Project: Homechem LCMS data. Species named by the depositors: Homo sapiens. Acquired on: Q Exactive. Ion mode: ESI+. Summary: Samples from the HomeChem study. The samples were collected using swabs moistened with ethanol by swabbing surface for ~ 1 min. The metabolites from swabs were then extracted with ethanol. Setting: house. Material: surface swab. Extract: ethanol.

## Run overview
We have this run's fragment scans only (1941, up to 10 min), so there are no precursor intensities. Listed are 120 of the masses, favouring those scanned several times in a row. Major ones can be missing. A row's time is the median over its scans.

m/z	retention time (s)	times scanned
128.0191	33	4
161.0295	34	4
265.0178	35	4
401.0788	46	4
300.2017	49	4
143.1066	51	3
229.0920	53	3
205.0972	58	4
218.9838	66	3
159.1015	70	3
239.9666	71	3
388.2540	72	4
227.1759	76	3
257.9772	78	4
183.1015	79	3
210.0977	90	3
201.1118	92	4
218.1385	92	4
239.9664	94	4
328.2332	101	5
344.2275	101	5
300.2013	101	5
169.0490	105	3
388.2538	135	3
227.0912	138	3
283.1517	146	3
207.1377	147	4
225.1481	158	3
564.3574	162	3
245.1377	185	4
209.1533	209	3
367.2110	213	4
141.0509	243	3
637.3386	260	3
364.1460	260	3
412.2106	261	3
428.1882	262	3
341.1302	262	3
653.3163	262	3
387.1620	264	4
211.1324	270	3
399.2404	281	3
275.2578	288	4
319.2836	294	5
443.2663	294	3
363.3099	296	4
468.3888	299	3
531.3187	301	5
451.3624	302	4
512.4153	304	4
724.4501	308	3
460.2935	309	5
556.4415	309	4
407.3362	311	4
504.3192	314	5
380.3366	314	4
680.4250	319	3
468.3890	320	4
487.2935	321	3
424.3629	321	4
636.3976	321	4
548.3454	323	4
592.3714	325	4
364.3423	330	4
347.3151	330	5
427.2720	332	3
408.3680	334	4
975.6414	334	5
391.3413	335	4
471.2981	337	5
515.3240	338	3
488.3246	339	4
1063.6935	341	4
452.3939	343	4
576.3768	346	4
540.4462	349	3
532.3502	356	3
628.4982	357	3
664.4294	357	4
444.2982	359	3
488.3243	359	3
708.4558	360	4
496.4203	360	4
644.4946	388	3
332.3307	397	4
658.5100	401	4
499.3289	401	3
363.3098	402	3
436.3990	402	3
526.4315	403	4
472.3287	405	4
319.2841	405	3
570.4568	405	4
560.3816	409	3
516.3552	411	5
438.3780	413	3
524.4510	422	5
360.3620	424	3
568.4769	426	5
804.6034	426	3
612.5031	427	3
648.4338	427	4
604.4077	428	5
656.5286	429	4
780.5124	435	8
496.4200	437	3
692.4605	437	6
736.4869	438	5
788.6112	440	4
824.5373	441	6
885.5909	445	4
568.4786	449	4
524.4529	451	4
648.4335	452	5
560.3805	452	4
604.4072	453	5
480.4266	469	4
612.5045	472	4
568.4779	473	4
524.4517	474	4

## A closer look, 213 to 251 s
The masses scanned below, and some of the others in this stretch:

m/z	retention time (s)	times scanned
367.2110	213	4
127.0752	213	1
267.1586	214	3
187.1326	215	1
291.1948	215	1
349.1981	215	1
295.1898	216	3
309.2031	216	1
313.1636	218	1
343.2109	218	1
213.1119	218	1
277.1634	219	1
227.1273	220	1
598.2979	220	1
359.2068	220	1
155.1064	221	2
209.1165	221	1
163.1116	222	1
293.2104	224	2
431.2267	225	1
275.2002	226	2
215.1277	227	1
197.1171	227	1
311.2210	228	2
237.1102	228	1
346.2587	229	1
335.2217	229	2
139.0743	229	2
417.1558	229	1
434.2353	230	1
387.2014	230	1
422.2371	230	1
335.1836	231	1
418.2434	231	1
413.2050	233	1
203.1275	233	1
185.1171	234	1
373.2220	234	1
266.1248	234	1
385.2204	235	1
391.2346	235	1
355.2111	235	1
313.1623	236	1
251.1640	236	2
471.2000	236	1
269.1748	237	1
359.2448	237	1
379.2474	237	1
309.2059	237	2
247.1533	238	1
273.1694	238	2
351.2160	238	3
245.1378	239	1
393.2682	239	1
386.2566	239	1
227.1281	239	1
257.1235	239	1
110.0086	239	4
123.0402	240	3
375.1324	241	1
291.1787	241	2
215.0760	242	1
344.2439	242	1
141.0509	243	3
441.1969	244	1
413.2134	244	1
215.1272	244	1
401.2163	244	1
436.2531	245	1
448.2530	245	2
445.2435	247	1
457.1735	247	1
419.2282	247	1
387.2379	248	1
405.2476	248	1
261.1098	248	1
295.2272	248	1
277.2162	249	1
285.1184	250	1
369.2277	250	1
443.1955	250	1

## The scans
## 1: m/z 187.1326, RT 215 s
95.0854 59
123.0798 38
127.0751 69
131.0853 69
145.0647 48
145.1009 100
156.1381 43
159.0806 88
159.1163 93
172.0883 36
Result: Likely formula C10H18O3 ([M+H]+, ion C10H19O3+).

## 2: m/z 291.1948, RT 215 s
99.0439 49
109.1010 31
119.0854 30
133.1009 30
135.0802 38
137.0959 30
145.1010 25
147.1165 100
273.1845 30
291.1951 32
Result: The ion is C18H27O3+.
Annotated peaks:
291.1951 = C18H27O3+ precursor
273.1845 = C18H25O2+ loss of H2O
147.1165 = C11H15+
145.1010 = C11H13+
137.0959 = C9H13O+
135.0802 = C9H11O+
119.0854 = C9H11+
109.1010 = C8H13+
99.0439 = C5H7O2+

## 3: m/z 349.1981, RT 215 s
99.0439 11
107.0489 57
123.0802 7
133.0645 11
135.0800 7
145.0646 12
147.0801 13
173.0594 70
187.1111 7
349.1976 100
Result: Ion formula probably C18H30NaO5+. This ion alone may not settle the call.
Annotated peaks:
349.1976 = C18H30NaO5+ precursor
187.1111 = C13H15O+
173.0594 = C11H9O2+
147.0801 = C10H11O+
145.0646 = C10H9O+
135.0800 = C9H11O+
133.0645 = C9H9O+
123.0802 = C8H11O+
107.0489 = C7H7O+
99.0439 = C5H7O2+

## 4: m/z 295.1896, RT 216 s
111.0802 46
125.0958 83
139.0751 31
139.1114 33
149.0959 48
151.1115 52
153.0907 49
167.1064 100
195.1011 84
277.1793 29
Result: The ion is C17H27O4+.
Annotated peaks:
277.1793 = C17H25O3+ loss of H2O
195.1011 = C11H15O3+
167.1064 = C10H15O2+
153.0907 = C9H13O2+
151.1115 = C10H15O+
149.0959 = C10H13O+
139.1114 = C9H15O+
139.0751 = C8H11O2+
125.0958 = C8H13O+
111.0802 = C7H11O+

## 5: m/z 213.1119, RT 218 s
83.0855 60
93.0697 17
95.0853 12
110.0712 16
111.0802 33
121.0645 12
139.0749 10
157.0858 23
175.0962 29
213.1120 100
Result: The ion is C11H17O4+.
Annotated peaks:
213.1120 = C11H17O4+ precursor
175.0962 = C8H15O4+ loss of C3H2
157.0858 = C8H13O3+ loss of C3H4O
139.0749 = C8H11O2+ loss of C3H6O2
121.0645 = C8H9O+ loss of C3H8O3
111.0802 = C7H11O+
95.0853 = C7H11+
93.0697 = C7H9+
83.0855 = C6H11+

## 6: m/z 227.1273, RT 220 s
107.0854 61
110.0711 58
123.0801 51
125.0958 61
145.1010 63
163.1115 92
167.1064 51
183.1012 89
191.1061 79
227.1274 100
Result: The ion is C12H19O4+.
Annotated peaks:
227.1274 = C12H19O4+ precursor
191.1061 = C12H15O2+ loss of 2 H2O
183.1012 = C10H15O3+ loss of C2H4O
167.1064 = C10H15O2+ loss of C2H4O2
163.1115 = C11H15O+ loss of CH2O2 + H2O
145.1010 = C11H13+
125.0958 = C8H13O+
123.0801 = C8H11O+
107.0854 = C8H11+

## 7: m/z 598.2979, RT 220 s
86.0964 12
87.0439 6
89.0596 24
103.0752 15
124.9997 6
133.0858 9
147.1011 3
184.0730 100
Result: Formula candidates: C26H49NO12P+ 0.56; C31H45NNaO9+ 0.31. If C26H49NO12P+: fragments: 184.0730 C5H15NO4P+, 124.9997 C2H6O4P+, 103.0752 C5H11O2+, 89.0596 C4H9O2+, 87.0439 C4H7O2+, 86.0964 C5H12N+. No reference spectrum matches.

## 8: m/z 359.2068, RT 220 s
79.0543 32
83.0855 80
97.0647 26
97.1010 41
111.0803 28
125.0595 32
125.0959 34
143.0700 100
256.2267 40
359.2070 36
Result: Likely formula C18H30O7 ([M+H]+, ion C18H31O7+).
Annotated peaks:
359.2070 = C18H31O7+ precursor
143.0700 = C7H11O3+
125.0959 = C8H13O+
125.0595 = C7H9O2+
111.0803 = C7H11O+
97.1010 = C7H13+
97.0647 = C6H9O+
83.0855 = C6H11+
79.0543 = C6H7+
Possible structures for C18H30O7 [M+H]+ (probability):
9-[(8-carboxyoctanoyl)oxy]-9-oxononanoic acid, O=C(O)CCCCCCCC(=O)OC(=O)CCCCCCCC(=O)O (0.13)
none of these (0.87)

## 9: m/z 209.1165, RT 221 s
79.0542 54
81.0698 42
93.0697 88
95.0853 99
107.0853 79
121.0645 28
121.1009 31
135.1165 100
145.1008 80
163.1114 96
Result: Level 3: related to the [M+H]+ ion of Dihydroactinidiolide, CC1(C)CCCC2(C)OC(=O)C=C12, with +CO (+27.9949 Da). Likely C12H16O3, observed as [M+H]+. The formula is firmer than the structure.
Annotated peaks:
163.1114 = C11H15O+ loss of CH2O2
145.1008 = C11H13+ loss of CH2O2 + H2O
135.1165 = C10H15+ loss of C2H2O3
121.1009 = C9H13+ loss of C3H4O3
121.0645 = C8H9O+ loss of C4H8O2
107.0853 = C8H11+
95.0853 = C7H11+
93.0697 = C7H9+
81.0698 = C6H9+
79.0542 = C6H7+

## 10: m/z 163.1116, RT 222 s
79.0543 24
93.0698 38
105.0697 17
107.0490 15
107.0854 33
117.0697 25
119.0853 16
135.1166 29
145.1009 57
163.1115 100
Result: The ion is C11H15O+.
Annotated peaks:
163.1115 = C11H15O+ precursor
145.1009 = C11H13+ loss of H2O
135.1166 = C10H15+ loss of CO
119.0853 = C9H11+ loss of C2H4O
117.0697 = C9H9+ loss of C2H6O
107.0854 = C8H11+ loss of C3H4O
107.0490 = C7H7O+ loss of C4H8
105.0697 = C8H9+ loss of C3H6O
93.0698 = C7H9+ loss of C4H6O
79.0543 = C6H7+ loss of C5H8O

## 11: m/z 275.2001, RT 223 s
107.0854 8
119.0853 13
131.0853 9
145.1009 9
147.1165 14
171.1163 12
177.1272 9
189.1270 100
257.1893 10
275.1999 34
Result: The ion is C18H27O2+.
Annotated peaks:
275.1999 = C18H27O2+ precursor
257.1893 = C18H25O+ loss of H2O
189.1270 = C13H17O+ loss of C5H10O
177.1272 = C12H17O+ loss of C6H10O
171.1163 = C13H15+
147.1165 = C11H15+
145.1009 = C11H13+
131.0853 = C10H11+
119.0853 = C9H11+
107.0854 = C8H11+

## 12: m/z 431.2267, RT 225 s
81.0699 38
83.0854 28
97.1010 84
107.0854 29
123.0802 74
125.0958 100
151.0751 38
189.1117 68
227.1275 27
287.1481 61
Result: The ion is C21H35O9+.
Annotated peaks:
287.1481 = C14H23O6+
227.1275 = C12H19O4+
189.1117 = C9H17O4+
151.0751 = C9H11O2+
125.0958 = C8H13O+
123.0802 = C8H11O+
107.0854 = C8H11+
97.1010 = C7H13+
83.0854 = C6H11+
81.0699 = C6H9+

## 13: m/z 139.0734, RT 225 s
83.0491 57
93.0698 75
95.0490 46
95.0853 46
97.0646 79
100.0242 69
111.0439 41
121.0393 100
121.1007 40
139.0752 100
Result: Small ions: 111.0439 C6H7O2+, 97.0646 C6H9O+, 95.0853 C7H11+, 95.0490 C6H7O+, 93.0698 C7H9+, 83.0491 C5H7O+. No confident formula. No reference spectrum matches.

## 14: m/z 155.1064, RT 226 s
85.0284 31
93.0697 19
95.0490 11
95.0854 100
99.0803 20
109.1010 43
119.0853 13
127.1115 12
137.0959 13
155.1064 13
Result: The ion is C9H15O2+.
Annotated peaks:
155.1064 = C9H15O2+ precursor
137.0959 = C9H13O+ loss of H2O
127.1115 = C8H15O+ loss of CO
119.0853 = C9H11+ loss of 2 H2O
109.1010 = C8H13+ loss of CH2O2
99.0803 = C6H11O+ loss of C3H4O
95.0854 = C7H11+ loss of C2H4O2
95.0490 = C6H7O+ loss of C3H8O
93.0697 = C7H9+ loss of C2H6O2
85.0284 = C4H5O2+ loss of C5H10

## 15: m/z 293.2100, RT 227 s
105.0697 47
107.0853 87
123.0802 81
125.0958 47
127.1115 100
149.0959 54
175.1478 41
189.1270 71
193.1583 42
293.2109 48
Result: The ion is C18H29O3+.
Annotated peaks:
293.2109 = C18H29O3+ precursor
193.1583 = C13H21O+
189.1270 = C13H17O+
175.1478 = C13H19+
149.0959 = C10H13O+
127.1115 = C8H15O+
125.0958 = C8H13O+
123.0802 = C8H11O+
107.0853 = C8H11+
105.0697 = C8H9+

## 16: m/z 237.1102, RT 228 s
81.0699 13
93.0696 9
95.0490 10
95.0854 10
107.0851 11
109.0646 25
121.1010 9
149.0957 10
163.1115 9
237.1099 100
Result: Likely formula C11H18O4 ([M+Na]+, ion C11H18NaO4+).
Annotated peaks:
237.1099 = C11H18NaO4+ precursor
163.1115 = C11H15O+
149.0957 = C10H13O+
121.1010 = C9H13+
109.0646 = C7H9O+
107.0851 = C8H11+
95.0854 = C7H11+
95.0490 = C6H7O+
93.0696 = C7H9+
81.0699 = C6H9+

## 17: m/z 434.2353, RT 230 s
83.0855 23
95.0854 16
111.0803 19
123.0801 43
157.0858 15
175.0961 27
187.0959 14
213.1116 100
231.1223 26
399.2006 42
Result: Ion formula probably C18H37NNaO9+. This ion alone may not settle the call.
Annotated peaks:
231.1223 = C11H19O5+
213.1116 = C11H17O4+
187.0959 = C9H15O4+
175.0961 = C8H15O4+
157.0858 = C8H13O3+
123.0801 = C8H11O+
111.0803 = C7H11O+
95.0854 = C7H11+
83.0855 = C6H11+

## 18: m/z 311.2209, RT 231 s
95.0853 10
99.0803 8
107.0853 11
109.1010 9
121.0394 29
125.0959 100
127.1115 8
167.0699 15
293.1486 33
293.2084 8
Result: The ion is C18H31O4+.
Annotated peaks:
167.0699 = C9H11O3+
127.1115 = C8H15O+
125.0959 = C8H13O+
109.1010 = C8H13+
107.0853 = C8H11+
99.0803 = C6H11O+
95.0853 = C7H11+

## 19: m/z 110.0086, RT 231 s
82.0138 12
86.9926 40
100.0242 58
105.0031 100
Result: Probably not a sample metabolite as such: magnesium adduct ion, MgC3H4NO2+.

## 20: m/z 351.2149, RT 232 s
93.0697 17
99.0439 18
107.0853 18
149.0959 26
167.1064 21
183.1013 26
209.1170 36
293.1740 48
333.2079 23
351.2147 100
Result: The ion is C20H31O5+.
Annotated peaks:
351.2147 = C20H31O5+ precursor
293.1740 = C17H25O4+ loss of C3H6O
209.1170 = C12H17O3+
183.1013 = C10H15O3+
167.1064 = C10H15O2+
149.0959 = C10H13O+
107.0853 = C8H11+
99.0439 = C5H7O2+
93.0697 = C7H9+

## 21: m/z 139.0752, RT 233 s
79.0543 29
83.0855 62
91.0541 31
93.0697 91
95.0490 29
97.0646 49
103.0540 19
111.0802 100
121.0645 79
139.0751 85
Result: The ion is C8H11O2+.
Annotated peaks:
139.0751 = C8H11O2+ precursor
121.0645 = C8H9O+ loss of H2O
111.0802 = C7H11O+ loss of CO
103.0540 = C8H7+ loss of 2 H2O
97.0646 = C6H9O+ loss of C2H2O
95.0490 = C6H7O+ loss of C2H4O
93.0697 = C7H9+ loss of CH2O2
91.0541 = C7H7+ loss of CH4O2
83.0855 = C6H11+ loss of C2O2
79.0543 = C6H7+ loss of C2H4O2

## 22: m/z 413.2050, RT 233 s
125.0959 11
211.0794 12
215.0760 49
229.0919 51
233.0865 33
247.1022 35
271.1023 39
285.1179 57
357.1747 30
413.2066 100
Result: Level 4: C24H29FN2OS | [M+H]+.
Annotated peaks:
413.2066 = C24H30FN2OS+ precursor
285.1179 = C17H19NOS+•
271.1023 = C16H17NOS+•
247.1022 = C14H17NOS+•
233.0865 = C13H15NOS+•
215.0760 = C13H13NS+•
211.0794 = C14H10FN+•
125.0959 = C8H13O+

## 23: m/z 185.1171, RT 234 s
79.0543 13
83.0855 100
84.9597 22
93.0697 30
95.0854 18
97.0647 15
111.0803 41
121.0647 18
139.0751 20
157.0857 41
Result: Likely formula C10H16O3 ([M+H]+, ion C10H17O3+).
Annotated peaks:
157.0857 = C8H13O3+ loss of C2H4
139.0751 = C8H11O2+ loss of C2H6O
121.0647 = C8H9O+
111.0803 = C7H11O+ loss of C3H6O2
97.0647 = C6H9O+ loss of C4H8O2
95.0854 = C7H11+ loss of C3H6O3
93.0697 = C7H9+ loss of C3H8O3
83.0855 = C6H11+
79.0543 = C6H7+

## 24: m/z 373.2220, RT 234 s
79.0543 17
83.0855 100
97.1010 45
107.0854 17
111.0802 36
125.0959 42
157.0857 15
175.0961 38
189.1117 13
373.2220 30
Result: Ion formula probably C19H33O7+.
Annotated peaks:
373.2220 = C19H33O7+ precursor
189.1117 = C9H17O4+
175.0961 = C8H15O4+
157.0857 = C8H13O3+
125.0959 = C8H13O+
111.0802 = C7H11O+
107.0854 = C8H11+
97.1010 = C7H13+
83.0855 = C6H11+
79.0543 = C6H7+

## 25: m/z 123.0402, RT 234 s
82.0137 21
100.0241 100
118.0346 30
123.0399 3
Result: Probably not a sample metabolite as such: magnesium adduct ion, MgC4H7N2O+.

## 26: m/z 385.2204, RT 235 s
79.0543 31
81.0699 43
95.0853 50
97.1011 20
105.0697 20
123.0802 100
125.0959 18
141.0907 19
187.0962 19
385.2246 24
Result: The ion is C20H33O7+. This ion alone may not settle the call.
Annotated peaks:
385.2246 = C20H33O7+ precursor
187.0962 = C9H15O4+
141.0907 = C8H13O2+
125.0959 = C8H13O+
123.0802 = C8H11O+
105.0697 = C8H9+
97.1011 = C7H13+
95.0853 = C7H11+
81.0699 = C6H9+
79.0543 = C6H7+

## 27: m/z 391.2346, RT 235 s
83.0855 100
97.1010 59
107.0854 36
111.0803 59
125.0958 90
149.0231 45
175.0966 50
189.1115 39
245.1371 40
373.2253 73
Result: Losses from the precursor: H2O to 373.2253. Small ions: 125.0958 C8H13O+, 111.0803 C7H11O+, 107.0854 C8H11+, 97.1010 C7H13+, 83.0855 C6H11+. No confident formula. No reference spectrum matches.

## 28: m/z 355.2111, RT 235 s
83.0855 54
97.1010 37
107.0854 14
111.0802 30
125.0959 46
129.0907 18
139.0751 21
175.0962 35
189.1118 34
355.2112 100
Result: Ion formula probably C19H31O6+.
Annotated peaks:
355.2112 = C19H31O6+ precursor
189.1118 = C9H17O4+
175.0962 = C8H15O4+
139.0751 = C8H11O2+
129.0907 = C7H13O2+
125.0959 = C8H13O+
111.0802 = C7H11O+
107.0854 = C8H11+
97.1010 = C7H13+
83.0855 = C6H11+

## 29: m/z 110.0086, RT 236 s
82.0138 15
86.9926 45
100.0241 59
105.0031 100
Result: Probably not a sample metabolite as such: magnesium adduct ion, MgC3H4NO2+.

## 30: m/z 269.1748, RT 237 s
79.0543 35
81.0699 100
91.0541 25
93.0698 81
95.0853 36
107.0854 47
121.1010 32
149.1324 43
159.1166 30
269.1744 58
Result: The ion is C15H25O4+.
Annotated peaks:
269.1744 = C15H25O4+ precursor
159.1166 = C12H15+
149.1324 = C11H17+
121.1010 = C9H13+
107.0854 = C8H11+
95.0853 = C7H11+
93.0698 = C7H9+
91.0541 = C7H7+
81.0699 = C6H9+
79.0543 = C6H7+

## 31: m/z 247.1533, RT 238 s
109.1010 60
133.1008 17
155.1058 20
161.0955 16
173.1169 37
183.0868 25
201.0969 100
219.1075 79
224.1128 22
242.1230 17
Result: Likely formula C12H22O5 ([M+H]+, ion C12H23O5+). A better scan would help confirm this.
Annotated peaks:
173.1169 = C9H17O3+ loss of C3H6O2
161.0955 = C11H13O+
155.1058 = C9H15O2+ loss of C3H8O3
109.1010 = C8H13+

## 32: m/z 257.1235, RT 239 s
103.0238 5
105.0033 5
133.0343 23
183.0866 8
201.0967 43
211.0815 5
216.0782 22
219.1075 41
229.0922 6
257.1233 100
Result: Losses from the precursor: C2H4 to 229.0922, C2H6O to 211.0815. No confident formula. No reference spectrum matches.

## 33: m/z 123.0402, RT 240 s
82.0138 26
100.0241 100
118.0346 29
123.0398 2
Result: Probably not a sample metabolite as such: magnesium adduct ion, MgC4H7N2O+.

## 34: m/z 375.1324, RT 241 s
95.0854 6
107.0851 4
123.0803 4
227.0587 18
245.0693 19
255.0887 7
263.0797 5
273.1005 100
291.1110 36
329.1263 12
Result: Losses from the precursor: CH2O2 to 329.1263. Small ions: 95.0854 C7H11+. No confident formula. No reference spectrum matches.

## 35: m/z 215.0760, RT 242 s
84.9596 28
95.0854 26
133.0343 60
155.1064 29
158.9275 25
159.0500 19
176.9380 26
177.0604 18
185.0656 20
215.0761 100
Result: Losses from the precursor: CH2O to 185.0656. No confident formula. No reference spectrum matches.

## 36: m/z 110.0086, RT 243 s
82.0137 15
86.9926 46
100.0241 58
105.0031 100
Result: Probably not a sample metabolite as such: magnesium adduct ion, MgC3H4NO2+.

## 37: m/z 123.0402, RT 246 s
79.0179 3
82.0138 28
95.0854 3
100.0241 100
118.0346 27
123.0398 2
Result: Probably not a sample metabolite as such: magnesium adduct ion, MgC4H7N2O+.

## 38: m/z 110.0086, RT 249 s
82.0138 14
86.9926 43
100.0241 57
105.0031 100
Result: Probably not a sample metabolite as such: magnesium adduct ion, MgC3H4NO2+.

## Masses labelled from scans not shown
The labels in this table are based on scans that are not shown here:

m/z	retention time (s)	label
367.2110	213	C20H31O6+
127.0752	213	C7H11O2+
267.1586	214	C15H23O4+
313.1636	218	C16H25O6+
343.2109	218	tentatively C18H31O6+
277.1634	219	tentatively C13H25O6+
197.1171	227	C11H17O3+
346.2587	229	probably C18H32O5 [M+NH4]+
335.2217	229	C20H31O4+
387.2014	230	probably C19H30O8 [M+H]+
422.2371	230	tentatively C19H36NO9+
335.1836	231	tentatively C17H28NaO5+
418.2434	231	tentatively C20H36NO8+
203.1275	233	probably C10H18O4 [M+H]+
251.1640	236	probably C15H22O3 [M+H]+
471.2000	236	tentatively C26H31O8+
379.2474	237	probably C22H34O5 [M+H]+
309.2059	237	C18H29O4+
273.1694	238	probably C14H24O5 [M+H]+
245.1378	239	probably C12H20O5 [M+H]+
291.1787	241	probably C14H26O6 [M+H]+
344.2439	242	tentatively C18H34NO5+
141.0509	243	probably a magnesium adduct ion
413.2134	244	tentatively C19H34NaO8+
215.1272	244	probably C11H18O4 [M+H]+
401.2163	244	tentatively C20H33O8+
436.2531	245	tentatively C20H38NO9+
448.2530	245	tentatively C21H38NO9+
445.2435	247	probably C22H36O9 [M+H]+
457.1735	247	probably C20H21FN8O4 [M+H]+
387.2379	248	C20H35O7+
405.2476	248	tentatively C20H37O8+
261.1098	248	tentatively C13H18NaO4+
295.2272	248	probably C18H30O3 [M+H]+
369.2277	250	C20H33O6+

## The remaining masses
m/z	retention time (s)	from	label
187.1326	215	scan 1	probably C10H18O3 [M+H]+
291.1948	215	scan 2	C18H27O3+
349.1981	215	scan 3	tentatively C18H30NaO5+
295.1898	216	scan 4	C17H27O4+
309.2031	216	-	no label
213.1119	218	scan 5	C11H17O4+
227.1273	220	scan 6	C12H19O4+
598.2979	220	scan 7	no label
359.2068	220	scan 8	probably C18H30O7 [M+H]+
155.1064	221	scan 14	C9H15O2+
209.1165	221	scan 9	probably C12H16O3 [M+H]+
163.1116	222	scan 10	C11H15O+
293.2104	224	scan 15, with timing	probably [M+H-2H2O]+ of the molecule that gives 346.2587 (C18H32O5)
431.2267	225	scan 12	C21H35O9+
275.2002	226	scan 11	C18H27O2+
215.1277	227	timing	probably [M+H]+ of the molecule that gives 237.1102 (C11H18O4)
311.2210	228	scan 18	C18H31O4+
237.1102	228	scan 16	probably C11H18O4 [M+Na]+
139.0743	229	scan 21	C8H11O2+
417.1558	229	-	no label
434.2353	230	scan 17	tentatively C18H37NNaO9+
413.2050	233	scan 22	probably C24H29FN2OS [M+H]+
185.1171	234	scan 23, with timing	probably [M+H-H2O]+ of the molecule that gives 203.1275 (C10H18O4)
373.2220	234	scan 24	tentatively C19H33O7+
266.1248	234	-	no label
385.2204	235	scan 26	probably C20H33O7+
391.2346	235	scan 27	no label
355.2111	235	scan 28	tentatively C19H31O6+
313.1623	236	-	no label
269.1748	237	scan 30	C15H25O4+
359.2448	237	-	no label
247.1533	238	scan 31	probably C12H22O5 [M+H]+
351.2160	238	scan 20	C20H31O5+
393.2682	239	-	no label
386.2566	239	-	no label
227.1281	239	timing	probably [M+H-H2O]+ of the molecule that gives 245.1378 (C12H20O5)
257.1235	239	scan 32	no label
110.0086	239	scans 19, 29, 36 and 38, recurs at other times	probably a magnesium adduct ion (perhaps background, or a peak's tail)
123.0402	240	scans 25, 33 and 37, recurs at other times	probably a magnesium adduct ion (perhaps background, or a peak's tail)
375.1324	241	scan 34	no label
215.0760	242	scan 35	no label
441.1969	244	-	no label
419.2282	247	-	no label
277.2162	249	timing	probably [M+H-H2O]+ of the molecule that gives 295.2272 (C18H30O3)
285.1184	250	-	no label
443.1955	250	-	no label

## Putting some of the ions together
- At 228 s, 2 masses probably come from one molecule, C11H18O4: 237.1102 [M+Na]+ and 215.1277 [M+H]+.
- At 229 s, 2 masses probably come from one molecule, C18H32O5: 346.2587 [M+NH4]+ and 293.2104 [M+H-2H2O]+.
- At 233 s, 2 masses probably come from one molecule, C10H18O4: 203.1275 [M+H]+ and 185.1171 [M+H-H2O]+.
- At 239 s, 2 masses probably come from one molecule, C12H20O5: 245.1378 [M+H]+ and 227.1281 [M+H-H2O]+.
- At 248 s, 2 masses probably come from one molecule, C18H30O3: 295.2272 [M+H]+ and 277.2162 [M+H-H2O]+.